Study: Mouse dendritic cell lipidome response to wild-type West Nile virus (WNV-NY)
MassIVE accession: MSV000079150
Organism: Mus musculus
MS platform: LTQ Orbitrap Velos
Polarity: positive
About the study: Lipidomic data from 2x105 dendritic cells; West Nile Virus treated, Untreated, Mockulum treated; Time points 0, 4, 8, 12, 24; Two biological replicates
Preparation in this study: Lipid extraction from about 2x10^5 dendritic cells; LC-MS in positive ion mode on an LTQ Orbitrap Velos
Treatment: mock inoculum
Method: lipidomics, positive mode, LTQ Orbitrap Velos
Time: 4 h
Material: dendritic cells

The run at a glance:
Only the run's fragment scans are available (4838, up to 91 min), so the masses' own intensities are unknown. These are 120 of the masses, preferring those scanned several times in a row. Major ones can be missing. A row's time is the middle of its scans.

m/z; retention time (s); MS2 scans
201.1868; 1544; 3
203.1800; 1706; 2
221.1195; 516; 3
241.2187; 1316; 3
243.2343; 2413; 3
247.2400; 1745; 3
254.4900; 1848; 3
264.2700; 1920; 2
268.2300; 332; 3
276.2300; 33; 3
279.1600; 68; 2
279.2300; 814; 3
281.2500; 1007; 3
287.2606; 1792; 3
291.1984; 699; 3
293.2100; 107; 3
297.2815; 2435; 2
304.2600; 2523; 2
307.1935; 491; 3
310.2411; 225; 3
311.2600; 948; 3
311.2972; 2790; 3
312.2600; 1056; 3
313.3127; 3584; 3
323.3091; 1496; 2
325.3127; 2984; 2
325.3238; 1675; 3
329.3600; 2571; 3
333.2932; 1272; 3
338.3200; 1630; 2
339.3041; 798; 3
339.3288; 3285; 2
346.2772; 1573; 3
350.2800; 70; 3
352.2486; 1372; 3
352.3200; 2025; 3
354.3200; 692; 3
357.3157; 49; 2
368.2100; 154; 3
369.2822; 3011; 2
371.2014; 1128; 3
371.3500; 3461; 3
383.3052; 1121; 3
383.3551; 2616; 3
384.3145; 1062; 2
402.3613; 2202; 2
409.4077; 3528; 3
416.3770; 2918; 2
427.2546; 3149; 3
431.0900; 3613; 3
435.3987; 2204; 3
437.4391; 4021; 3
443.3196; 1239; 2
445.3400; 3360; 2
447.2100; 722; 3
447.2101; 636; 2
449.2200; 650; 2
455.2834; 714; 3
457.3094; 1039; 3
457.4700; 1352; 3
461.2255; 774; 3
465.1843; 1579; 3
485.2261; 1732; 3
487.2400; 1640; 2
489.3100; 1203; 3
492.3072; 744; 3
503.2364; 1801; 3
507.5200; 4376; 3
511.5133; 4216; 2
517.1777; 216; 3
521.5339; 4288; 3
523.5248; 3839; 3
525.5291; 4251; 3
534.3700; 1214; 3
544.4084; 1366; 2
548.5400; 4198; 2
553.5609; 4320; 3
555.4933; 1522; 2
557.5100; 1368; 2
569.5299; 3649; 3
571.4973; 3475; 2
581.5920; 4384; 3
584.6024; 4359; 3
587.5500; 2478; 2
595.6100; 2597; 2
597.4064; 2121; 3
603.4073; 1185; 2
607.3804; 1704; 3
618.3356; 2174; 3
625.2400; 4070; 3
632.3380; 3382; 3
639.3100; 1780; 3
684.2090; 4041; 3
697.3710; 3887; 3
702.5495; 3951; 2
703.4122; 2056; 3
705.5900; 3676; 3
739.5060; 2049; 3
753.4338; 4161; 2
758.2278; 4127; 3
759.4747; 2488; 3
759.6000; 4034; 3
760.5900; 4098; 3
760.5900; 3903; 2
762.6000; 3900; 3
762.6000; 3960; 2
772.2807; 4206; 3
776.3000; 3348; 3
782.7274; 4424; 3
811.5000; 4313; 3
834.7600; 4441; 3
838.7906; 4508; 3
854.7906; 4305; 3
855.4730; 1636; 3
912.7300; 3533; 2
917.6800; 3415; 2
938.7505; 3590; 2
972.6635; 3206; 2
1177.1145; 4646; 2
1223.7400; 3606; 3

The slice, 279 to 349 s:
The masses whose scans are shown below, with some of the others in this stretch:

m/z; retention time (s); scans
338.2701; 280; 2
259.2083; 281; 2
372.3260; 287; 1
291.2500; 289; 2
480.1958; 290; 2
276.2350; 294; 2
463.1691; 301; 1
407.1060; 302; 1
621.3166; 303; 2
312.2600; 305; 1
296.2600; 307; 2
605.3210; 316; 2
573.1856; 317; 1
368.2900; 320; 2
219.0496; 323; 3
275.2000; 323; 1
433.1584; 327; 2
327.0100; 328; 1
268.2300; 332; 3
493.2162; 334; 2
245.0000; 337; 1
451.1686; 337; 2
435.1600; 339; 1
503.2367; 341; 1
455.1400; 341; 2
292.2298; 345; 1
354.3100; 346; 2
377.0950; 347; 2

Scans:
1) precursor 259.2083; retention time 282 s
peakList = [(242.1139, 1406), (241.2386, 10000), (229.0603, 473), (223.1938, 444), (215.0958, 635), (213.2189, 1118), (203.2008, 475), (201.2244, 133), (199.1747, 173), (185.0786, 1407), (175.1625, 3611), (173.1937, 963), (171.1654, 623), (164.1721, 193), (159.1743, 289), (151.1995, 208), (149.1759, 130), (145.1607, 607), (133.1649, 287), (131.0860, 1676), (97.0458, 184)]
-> Ion formula C18H27O+; adduct and structure open. This scan alone may not settle the call. Much of the strong signal is not assigned to this ion.

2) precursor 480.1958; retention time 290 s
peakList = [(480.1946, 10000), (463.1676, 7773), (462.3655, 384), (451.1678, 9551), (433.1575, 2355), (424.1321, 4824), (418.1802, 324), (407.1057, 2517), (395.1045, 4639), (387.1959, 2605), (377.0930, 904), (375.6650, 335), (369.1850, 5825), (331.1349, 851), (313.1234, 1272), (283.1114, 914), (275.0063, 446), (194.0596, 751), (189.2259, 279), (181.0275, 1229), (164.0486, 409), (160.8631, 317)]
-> Precursor loses NH3 to 463.1676, C4H8 to 424.1321.

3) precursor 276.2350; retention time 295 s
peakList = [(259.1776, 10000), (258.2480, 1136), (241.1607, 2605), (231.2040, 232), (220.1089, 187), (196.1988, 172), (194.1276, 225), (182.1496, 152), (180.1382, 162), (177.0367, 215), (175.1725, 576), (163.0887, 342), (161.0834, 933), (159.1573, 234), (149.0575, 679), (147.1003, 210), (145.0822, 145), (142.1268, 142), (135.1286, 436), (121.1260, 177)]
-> Ion formula C18H30NO+; adduct and structure open. This scan alone may not settle the call. Much of the strong signal is not assigned to this ion.

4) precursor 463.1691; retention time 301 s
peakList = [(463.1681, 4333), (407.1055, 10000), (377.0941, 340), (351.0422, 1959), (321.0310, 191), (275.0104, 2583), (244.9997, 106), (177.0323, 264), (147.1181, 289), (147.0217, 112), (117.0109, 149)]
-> Precursor loses C4H8 to 407.1055. Tentative formulas, best first: C20H33O8P2+ 0.32.

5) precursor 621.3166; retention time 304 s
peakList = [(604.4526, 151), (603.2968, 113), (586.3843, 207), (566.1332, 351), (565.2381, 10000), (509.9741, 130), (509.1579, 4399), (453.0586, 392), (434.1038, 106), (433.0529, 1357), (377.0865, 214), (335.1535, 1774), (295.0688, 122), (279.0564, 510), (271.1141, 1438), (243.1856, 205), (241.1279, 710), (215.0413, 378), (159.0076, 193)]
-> Ion formula C33H51O7P2+; adduct and structure open. This scan alone may not settle the call. Much of the strong signal is not assigned to this ion.

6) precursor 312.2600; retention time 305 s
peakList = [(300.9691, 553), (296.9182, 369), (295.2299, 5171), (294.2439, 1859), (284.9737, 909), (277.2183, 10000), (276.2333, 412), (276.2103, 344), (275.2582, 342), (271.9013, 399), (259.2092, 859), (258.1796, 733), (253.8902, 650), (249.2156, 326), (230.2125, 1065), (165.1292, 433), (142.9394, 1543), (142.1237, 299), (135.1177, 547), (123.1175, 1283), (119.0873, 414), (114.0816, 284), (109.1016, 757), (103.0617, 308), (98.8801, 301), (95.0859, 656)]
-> Small ions: 109.1016 C8H13+, 95.0859 C7H11+.

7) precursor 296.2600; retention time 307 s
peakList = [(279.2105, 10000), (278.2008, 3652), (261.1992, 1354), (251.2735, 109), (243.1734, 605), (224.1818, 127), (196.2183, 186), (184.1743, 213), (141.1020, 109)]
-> Ion formula C18H34NO2+; adduct and structure open. This scan alone may not settle the call. Much of the strong signal is not assigned to this ion.

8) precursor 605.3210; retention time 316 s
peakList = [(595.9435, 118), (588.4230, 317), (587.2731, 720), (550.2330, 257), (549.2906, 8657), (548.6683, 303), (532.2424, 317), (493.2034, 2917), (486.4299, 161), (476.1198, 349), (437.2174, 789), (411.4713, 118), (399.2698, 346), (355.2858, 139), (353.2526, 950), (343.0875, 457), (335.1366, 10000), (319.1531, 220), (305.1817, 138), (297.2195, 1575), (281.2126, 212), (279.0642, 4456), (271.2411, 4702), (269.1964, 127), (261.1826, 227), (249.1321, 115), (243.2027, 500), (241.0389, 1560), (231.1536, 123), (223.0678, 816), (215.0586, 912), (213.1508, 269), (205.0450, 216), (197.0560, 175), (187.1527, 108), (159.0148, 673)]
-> Ion formula C33H51O6P2+; adduct and structure open. This scan alone may not settle the call.

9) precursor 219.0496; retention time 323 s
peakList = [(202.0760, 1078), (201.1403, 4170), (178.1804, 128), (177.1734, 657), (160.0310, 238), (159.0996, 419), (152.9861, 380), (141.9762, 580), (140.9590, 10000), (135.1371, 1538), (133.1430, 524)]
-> Ion formula C12H11O2S+; adduct and structure open. This scan alone may not settle the call. Much of the strong signal is not assigned to this ion.

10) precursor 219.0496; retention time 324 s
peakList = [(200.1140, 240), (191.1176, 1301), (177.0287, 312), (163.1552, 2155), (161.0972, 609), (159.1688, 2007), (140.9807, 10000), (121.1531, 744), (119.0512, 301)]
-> Ion formula C12H11O2S+; adduct and structure open. This scan alone may not settle the call.

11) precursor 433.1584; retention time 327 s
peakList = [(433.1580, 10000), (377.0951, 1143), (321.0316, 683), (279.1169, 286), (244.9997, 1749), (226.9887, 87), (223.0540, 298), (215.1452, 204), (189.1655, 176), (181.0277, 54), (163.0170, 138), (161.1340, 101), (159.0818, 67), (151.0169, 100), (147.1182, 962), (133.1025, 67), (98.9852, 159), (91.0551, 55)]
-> Precursor loses C4H8 to 377.0951. Small ions: 161.1340 C12H17+, 147.1182 C11H15+. Tentative formulas, best first: C19H31O7P2+ 0.15.

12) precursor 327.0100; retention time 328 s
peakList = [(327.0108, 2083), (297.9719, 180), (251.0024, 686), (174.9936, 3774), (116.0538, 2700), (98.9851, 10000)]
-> C9H19Cl3O4P+; most likely C9H18Cl3O4P as [M+H]+. No structure assigned.

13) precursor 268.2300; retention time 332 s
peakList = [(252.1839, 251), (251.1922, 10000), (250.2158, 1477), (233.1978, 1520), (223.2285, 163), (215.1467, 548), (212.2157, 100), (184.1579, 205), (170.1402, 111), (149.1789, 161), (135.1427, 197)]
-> Ion formula C16H30NO2+; adduct and structure open. This scan alone may not settle the call. Much of the strong signal is not assigned to this ion.

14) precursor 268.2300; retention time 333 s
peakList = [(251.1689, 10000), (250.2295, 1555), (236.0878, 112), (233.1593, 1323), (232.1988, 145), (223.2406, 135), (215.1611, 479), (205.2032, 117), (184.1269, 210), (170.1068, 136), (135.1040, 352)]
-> Ion formula C16H30NO2+; adduct and structure open. This scan alone may not settle the call. Much of the strong signal is not assigned to this ion.

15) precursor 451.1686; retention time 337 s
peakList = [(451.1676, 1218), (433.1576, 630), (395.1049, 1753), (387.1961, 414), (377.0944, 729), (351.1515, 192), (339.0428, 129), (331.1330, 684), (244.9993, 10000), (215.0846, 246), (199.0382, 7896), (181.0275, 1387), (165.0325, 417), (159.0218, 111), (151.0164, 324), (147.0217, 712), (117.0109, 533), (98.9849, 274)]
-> Tentative composition C19H33O8P2+. Estimated probability 0.51.
Peaks:
  147.0217 C5H8O3P+
  165.0325 C5H10O4P+
  181.0275 C5H10O5P+
  244.9993 C5H11O7P2+
  377.0944 C15H23O7P2+
  395.1049 C15H25O8P2+
  433.1576 C19H31O7P2+
  451.1676 C19H33O8P2+ precursor

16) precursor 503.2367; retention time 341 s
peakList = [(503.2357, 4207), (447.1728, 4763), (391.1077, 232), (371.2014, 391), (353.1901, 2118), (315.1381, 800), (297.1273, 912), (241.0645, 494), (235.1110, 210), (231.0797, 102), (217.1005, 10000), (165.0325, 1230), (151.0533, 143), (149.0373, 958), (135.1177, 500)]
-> Precursor loses C4H8 to 447.1728. Tentative formulas, best first: C24H41O7P2+ 0.65. If right, neutral C24H40O7P2, [M+H]+. If C24H41O7P2+: fragments: 447.1728 C20H33O7P2+, 353.1901 C19H30O4P+, 297.1273 C15H22O4P+, 241.0645 C11H14O4P+, 217.1005 C10H18O3P+, 165.0325 C5H10O4P+, 149.0373 C5H10O3P+, 135.1177 C10H15+.

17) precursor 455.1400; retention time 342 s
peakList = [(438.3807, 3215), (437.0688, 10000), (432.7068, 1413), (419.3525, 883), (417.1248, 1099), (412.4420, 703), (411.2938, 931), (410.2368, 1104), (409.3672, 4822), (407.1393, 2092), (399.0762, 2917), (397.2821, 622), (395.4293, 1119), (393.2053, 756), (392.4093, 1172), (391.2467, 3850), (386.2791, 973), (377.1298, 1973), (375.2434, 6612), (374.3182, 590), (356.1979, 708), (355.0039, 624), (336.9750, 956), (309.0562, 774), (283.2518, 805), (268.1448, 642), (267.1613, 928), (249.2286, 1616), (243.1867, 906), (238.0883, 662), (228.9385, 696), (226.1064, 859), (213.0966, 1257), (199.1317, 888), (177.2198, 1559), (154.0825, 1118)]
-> Precursor loses C4H8 to 399.0762.

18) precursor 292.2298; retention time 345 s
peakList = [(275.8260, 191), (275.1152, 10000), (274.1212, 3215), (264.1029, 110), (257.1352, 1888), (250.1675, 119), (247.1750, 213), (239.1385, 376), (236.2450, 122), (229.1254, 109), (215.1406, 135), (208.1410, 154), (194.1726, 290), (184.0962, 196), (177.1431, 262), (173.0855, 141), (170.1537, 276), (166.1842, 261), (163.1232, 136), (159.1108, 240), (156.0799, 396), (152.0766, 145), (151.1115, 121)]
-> Tentative composition C18H30NO2+. Another ion of the same compound would help confirm this. Much of the strong signal is not assigned to this ion.

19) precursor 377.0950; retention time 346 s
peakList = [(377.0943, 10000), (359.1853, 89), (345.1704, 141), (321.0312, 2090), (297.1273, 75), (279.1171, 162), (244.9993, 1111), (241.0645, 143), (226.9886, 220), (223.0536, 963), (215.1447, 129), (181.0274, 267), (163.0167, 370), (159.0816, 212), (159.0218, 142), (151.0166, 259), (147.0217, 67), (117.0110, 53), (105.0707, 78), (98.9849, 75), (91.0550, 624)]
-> Precursor loses C4H8 to 321.0312. Small ions: 91.0550 C7H7+. Tentative formulas, best first: C15H23O7P2+ 0.17.

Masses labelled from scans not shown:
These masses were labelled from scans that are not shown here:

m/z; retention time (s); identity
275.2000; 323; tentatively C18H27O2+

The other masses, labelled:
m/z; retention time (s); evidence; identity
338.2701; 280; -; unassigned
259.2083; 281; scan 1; probably C18H27O+ (the spectrum may be mixed)
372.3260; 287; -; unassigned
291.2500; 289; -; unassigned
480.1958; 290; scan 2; unassigned
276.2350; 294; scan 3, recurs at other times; probably C18H30NO+ (the spectrum may be mixed) (perhaps background, or a peak's tail)
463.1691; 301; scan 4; unassigned
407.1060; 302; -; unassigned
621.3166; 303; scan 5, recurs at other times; probably C33H51O7P2+ (the spectrum may be mixed) (perhaps background, or a peak's tail)
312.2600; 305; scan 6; unassigned
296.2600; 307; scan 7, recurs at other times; probably C18H34NO2+ (the spectrum may be mixed) (perhaps background, or a peak's tail)
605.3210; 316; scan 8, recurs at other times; probably C33H51O6P2+ (perhaps background, or a peak's tail)
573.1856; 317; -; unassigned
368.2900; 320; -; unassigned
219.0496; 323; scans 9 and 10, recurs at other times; probably C12H11O2S+ (the spectrum may be mixed) (perhaps background, or a peak's tail)
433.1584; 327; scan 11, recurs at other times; unassigned (perhaps background, or a peak's tail)
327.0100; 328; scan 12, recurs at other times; probably C9H18Cl3O4P [M+H]+ (perhaps background, or a peak's tail)
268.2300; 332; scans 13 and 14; probably C16H30NO2+ (the spectrum may be mixed)
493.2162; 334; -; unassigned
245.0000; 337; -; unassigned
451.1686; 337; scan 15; tentatively C19H33O8P2+
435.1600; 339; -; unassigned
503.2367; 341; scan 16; unassigned
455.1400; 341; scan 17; unassigned
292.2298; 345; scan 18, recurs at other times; tentatively C18H30NO2+ (the spectrum may be mixed) (perhaps background, or a peak's tail)
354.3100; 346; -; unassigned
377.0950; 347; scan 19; unassigned